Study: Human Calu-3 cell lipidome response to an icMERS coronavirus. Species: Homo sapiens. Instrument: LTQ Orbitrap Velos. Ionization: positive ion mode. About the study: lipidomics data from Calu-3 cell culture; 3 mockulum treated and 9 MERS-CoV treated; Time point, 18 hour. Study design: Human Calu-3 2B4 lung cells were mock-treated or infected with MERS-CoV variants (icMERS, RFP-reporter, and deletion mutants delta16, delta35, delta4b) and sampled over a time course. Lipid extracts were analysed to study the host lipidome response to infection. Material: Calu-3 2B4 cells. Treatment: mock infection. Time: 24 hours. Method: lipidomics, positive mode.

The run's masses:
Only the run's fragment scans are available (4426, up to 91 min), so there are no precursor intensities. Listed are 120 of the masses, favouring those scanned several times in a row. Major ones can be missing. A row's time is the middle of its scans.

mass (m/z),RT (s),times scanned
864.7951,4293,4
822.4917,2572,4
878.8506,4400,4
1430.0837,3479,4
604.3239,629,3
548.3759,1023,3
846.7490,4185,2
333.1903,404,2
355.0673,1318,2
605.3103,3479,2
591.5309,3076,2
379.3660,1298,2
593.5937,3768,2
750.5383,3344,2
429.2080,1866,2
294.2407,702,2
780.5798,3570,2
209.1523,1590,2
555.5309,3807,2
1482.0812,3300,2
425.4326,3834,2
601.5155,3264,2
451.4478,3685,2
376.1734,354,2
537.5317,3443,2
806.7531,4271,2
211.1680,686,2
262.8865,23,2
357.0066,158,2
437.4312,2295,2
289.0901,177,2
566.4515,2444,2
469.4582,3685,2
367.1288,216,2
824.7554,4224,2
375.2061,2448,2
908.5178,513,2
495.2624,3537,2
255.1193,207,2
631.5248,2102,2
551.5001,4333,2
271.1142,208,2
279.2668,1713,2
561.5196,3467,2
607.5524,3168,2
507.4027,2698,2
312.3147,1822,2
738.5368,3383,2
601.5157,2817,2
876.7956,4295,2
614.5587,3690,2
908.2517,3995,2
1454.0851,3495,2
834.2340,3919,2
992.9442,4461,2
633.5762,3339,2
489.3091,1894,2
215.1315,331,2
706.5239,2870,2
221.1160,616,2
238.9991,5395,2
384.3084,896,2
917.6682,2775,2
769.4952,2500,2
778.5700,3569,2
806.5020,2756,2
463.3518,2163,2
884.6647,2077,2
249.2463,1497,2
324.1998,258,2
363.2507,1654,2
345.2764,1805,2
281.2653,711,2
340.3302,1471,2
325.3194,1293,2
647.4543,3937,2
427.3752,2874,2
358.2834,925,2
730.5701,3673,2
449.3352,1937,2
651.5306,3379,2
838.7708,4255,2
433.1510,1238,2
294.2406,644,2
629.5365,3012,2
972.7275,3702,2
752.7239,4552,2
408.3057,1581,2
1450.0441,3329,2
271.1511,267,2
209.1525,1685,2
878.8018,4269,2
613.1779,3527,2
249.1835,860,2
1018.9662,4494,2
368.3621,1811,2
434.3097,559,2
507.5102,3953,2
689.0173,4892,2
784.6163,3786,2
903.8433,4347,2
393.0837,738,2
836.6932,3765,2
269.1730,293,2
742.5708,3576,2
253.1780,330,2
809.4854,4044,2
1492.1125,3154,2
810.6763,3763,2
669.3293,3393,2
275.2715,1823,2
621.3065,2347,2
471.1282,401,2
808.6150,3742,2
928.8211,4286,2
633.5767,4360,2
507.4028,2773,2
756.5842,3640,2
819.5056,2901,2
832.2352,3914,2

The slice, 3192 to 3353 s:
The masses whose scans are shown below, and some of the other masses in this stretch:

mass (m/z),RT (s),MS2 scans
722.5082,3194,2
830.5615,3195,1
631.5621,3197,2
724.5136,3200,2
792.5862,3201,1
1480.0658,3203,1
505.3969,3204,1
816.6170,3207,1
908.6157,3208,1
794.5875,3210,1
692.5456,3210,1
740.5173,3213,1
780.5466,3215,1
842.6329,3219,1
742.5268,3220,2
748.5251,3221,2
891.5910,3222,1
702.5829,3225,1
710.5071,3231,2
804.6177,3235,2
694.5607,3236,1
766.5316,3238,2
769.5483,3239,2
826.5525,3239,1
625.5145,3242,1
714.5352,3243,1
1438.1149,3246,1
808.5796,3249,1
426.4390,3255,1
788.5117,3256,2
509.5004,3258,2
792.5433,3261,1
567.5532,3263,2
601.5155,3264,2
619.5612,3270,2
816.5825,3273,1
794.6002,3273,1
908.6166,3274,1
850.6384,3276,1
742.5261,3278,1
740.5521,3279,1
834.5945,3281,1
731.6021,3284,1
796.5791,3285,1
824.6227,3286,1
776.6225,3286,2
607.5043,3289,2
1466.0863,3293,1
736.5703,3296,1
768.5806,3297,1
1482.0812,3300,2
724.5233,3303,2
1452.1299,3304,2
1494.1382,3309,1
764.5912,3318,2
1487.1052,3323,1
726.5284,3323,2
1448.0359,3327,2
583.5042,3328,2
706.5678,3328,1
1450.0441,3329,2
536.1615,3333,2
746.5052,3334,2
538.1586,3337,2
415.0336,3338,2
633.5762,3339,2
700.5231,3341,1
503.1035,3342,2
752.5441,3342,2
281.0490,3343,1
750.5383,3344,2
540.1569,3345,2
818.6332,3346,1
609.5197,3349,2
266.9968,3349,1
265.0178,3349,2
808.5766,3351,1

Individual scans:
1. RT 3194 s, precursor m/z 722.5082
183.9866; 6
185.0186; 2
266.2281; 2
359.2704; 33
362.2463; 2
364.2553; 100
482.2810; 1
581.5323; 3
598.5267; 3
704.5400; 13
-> Composition C41H73NO7P+; not identified further. A better scan would help confirm this.

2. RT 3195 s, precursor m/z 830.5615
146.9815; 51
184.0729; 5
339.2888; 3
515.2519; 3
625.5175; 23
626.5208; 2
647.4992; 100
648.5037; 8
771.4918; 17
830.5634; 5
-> Precursor loses C3H9N to 771.4918. C46H82NNaO8P+; most likely C46H82NO8P as [M+Na]+. No structure assigned. Estimated probability 0.78. Class: Glycerophospholipids.

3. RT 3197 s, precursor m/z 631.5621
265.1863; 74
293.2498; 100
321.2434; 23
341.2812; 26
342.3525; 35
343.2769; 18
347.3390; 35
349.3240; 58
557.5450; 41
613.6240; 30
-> Tentative composition C41H75O4+. A better scan would help confirm this.

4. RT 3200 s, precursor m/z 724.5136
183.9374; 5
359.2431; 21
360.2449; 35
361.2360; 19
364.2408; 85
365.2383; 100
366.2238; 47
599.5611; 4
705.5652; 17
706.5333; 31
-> Tentative composition C41H73NO7P+. What was isolated is the M+2 isotope of that ion.

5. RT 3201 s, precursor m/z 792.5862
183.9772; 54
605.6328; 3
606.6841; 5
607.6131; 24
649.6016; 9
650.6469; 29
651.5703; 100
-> Precursor loses C2H8NO4P to 651.5703. Tentative composition C46H83NO7P+. Estimated probability 0.59.

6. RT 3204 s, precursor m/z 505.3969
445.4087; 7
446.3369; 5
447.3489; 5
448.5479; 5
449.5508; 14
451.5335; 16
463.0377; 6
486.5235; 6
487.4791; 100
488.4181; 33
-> Tentative composition C30H53N2O4+. A better scan would help confirm this.

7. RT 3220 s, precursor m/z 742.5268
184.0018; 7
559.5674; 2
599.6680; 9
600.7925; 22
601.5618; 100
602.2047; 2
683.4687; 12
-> Tentative composition C41H75NO8P+. What was isolated is the M+2 isotope of that ion.

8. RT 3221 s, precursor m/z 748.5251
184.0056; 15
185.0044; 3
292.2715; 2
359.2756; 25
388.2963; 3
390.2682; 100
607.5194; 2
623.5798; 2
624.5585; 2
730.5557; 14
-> Tentative composition C43H75NO7P+. A better scan would help confirm this. Estimated probability 0.66.

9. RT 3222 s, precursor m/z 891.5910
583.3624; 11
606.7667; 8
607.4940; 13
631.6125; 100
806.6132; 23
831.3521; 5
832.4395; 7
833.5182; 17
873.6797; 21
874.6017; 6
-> A weak lead: PI 38:2, C47H87O13P, [M+H]+. Another ion of the same compound would help confirm this. Estimated probability 0.58.

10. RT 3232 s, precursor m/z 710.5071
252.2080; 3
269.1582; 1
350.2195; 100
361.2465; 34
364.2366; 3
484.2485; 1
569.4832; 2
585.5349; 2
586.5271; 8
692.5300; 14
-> Composition C40H73NO7P+; not identified further. Estimated probability 0.98. Class: Glycerophospholipids. A better scan would help confirm this.

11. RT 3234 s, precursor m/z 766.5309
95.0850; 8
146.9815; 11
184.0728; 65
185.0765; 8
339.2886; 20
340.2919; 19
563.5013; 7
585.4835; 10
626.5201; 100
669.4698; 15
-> Fragments with one fitting formula: 95.0850 C7H11+. No confident formula. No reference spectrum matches.

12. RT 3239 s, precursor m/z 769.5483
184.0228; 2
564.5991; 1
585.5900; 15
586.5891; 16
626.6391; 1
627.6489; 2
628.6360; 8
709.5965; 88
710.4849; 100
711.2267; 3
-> A weak lead: PE 36:1, C41H80NO8P, [M+Na]+. What was isolated is the M+1 isotope of that ion. Estimated probability 0.52.

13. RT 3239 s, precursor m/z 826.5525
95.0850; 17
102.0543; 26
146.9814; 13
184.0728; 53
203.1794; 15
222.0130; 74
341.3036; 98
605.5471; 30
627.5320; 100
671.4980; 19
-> Fragments with one fitting formula: 102.0543 C4H8NO2+, 95.0850 C7H11+. No confident formula. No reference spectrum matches.

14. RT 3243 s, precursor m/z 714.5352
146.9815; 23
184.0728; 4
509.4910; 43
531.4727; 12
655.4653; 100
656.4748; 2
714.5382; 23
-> Precursor loses C3H9N to 655.4653. Probably PC O-30:0, C38H78NO7P, as [M+Na]+. Estimated probability 0.89.

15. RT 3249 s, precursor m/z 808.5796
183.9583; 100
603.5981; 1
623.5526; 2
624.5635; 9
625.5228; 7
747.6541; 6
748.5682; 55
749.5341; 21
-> Tentative composition C46H83NO8P+. Some main peaks are unassigned, so the spectrum may be mixed.

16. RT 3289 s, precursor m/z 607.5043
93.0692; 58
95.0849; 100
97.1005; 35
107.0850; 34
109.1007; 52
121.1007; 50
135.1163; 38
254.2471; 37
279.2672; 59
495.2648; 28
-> Tentative composition C41H67O3+.

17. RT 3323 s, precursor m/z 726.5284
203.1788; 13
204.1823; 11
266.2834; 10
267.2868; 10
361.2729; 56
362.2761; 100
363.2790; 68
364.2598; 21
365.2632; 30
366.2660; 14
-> Tentative composition C41H75NO7P+. What was isolated is the M+2 isotope of that ion. Estimated probability 0.77.

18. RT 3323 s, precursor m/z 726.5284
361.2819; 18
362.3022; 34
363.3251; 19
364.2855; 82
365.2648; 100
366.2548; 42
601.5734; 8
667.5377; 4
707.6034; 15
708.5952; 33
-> Tentative composition C41H75NO7P+. What was isolated is the M+2 isotope of that ion.

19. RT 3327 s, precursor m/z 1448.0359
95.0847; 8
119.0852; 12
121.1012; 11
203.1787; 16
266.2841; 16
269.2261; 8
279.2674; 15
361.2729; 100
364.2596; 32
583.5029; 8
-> A weak lead: PE O-36:5, C41H74NO7P, [2M+H]+. Another ion of the same compound would help confirm this. Estimated probability 0.51.

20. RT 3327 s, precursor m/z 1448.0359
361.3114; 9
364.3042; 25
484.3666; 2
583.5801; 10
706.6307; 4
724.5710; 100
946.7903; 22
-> Tentative composition C82H149N2O14P2+. Another ion of the same compound would help confirm this. Some main peaks are unassigned, so the spectrum may be mixed.

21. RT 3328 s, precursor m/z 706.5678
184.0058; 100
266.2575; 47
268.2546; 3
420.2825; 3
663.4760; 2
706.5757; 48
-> Tentative composition C39H81NO7P+. A better scan would help confirm this.

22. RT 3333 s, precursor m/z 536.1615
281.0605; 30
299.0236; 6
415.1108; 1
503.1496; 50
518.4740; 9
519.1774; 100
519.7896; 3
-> Reads as siloxane background ion. A better scan would help confirm this. Estimated probability 0.93.

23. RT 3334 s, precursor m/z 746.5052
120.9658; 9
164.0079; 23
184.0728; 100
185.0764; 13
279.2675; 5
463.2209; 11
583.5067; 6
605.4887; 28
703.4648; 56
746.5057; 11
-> Precursor loses C2H8NO4P to 605.4887. Tentative composition C41H74NNaO7P+. Estimated probability 0.72. Class: Glycerophospholipids.

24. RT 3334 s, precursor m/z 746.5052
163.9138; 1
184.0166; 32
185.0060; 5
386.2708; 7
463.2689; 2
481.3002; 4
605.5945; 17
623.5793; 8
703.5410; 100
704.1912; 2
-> Tentative composition C41H74NNaO7P+. A better scan would help confirm this.

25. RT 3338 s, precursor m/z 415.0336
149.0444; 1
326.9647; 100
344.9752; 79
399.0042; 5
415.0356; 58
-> Reads as inorganic or metal-containing ion. Estimated probability 0.80.

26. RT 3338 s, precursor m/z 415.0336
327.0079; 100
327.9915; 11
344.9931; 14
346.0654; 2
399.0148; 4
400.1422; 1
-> Reads as inorganic or metal-containing ion. A better scan would help confirm this. Estimated probability 0.78.

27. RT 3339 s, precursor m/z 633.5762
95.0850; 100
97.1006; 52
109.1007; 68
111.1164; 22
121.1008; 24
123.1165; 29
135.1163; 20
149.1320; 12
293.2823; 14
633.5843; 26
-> Tentative composition C41H77O4+. Estimated probability 0.81.

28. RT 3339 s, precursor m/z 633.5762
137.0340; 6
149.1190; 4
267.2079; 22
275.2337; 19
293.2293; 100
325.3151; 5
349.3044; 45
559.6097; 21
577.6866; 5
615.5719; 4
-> Tentative composition C41H77O4+. A better scan would help confirm this.

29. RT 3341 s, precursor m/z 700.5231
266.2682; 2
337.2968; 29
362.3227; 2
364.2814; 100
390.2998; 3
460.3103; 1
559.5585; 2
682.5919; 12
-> Composition C39H75NO7P+; not identified further. A better scan would help confirm this.

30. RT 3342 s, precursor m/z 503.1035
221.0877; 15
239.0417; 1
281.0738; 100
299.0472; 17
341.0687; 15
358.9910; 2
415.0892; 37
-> Reads as siloxane background ion. A better scan would help confirm this. Estimated probability 0.93.

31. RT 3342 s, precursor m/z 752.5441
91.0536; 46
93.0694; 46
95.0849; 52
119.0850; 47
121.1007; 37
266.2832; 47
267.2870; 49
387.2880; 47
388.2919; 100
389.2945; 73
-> Fragments with one fitting formula: 121.1007 C9H13+, 119.0850 C9H11+, 95.0849 C7H11+, 93.0694 C7H9+, 91.0536 C7H7+. Often a marker: 91.0536 (benzyl or tropylium); isomers are possible. No confident formula. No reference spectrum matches.

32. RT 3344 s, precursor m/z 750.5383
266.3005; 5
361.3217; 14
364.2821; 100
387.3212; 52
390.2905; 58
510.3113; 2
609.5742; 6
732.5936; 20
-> Tentative composition C43H77NO7P+. Estimated probability 0.88. Class: Glycerophospholipids. A better scan would help confirm this.

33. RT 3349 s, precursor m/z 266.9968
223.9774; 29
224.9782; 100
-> Reads as inorganic or metal-containing ion. A better scan would help confirm this. Estimated probability 0.78.

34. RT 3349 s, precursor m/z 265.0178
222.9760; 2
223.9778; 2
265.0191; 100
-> Reads as inorganic or metal-containing ion. A better scan would help confirm this. Estimated probability 0.78.

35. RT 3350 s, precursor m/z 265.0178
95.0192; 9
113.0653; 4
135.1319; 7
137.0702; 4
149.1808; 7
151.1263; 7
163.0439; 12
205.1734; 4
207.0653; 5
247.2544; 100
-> Reads as inorganic or metal-containing ion. A better scan would help confirm this. Estimated probability 0.78.

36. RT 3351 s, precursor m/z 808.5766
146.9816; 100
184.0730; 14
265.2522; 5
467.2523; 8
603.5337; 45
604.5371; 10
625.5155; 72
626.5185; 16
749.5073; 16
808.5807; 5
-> Precursor loses C3H9N to 749.5073. Composition C44H84NNaO8P+; not identified further. Estimated probability 0.95. Class: Glycerophospholipids.

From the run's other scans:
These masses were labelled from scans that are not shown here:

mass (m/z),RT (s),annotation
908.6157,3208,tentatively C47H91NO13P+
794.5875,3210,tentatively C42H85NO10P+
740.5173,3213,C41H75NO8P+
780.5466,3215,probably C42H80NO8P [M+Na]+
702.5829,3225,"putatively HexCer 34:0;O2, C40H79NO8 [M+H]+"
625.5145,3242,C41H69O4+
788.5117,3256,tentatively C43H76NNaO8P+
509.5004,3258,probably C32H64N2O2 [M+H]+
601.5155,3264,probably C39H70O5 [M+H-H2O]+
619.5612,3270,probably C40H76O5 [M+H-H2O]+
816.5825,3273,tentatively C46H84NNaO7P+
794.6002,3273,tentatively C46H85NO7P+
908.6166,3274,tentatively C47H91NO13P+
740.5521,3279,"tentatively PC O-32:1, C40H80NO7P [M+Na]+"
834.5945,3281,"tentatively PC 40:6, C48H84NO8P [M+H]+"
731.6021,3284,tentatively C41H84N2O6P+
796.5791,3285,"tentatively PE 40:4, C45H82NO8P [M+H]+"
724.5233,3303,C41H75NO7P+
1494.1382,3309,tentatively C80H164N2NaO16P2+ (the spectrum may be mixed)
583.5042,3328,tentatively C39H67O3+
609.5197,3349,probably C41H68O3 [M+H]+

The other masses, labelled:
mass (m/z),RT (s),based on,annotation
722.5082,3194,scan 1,probably C41H73NO7P+
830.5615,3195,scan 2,probably C46H82NO8P [M+Na]+
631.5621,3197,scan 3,tentatively C41H75O4+
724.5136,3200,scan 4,perhaps an isotope peak of C41H73NO7P+
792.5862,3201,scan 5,tentatively C46H83NO7P+
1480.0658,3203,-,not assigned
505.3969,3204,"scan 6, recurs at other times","tentatively C30H53N2O4+ (perhaps background, or a peak's tail)"
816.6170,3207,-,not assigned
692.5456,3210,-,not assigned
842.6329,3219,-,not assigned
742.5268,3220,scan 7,perhaps an isotope peak of C41H75NO8P+
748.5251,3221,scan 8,tentatively C43H75NO7P+
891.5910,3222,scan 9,"tentatively PI 38:2, C47H87O13P [M+H]+"
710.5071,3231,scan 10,probably C40H73NO7P+
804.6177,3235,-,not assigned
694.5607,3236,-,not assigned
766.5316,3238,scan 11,not assigned
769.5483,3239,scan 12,perhaps an isotope peak of C41H80NNaO8P+
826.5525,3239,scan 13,not assigned
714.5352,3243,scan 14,"likely PC O-30:0, C38H78NO7P [M+Na]+"
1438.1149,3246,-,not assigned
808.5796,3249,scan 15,tentatively C46H83NO8P+ (the spectrum may be mixed)
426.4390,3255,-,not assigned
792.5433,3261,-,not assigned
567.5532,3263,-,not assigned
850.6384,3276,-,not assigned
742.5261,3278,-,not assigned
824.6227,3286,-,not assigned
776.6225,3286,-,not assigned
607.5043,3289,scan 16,tentatively C41H67O3+
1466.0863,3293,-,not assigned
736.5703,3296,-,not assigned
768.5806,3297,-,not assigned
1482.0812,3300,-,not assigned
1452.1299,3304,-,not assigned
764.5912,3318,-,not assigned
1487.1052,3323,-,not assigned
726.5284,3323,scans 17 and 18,perhaps an isotope peak of C41H75NO7P+
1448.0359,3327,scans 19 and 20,"tentatively PE O-36:5, C41H74NO7P [2M+H]+"
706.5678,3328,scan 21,tentatively C39H81NO7P+
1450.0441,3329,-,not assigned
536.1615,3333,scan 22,probably a siloxane background ion
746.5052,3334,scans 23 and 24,tentatively C41H74NNaO7P+
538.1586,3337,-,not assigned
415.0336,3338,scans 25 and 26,probably an inorganic or metal-containing ion
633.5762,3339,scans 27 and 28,tentatively C41H77O4+
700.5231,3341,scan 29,probably C39H75NO7P+
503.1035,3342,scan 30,probably a siloxane background ion
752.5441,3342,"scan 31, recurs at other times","not assigned (perhaps background, or a peak's tail)"
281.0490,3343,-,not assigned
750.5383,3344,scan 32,tentatively C43H77NO7P+
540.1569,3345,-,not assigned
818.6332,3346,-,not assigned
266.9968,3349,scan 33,probably an inorganic or metal-containing ion
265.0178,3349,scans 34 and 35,probably an inorganic or metal-containing ion
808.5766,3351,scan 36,C44H84NNaO8P+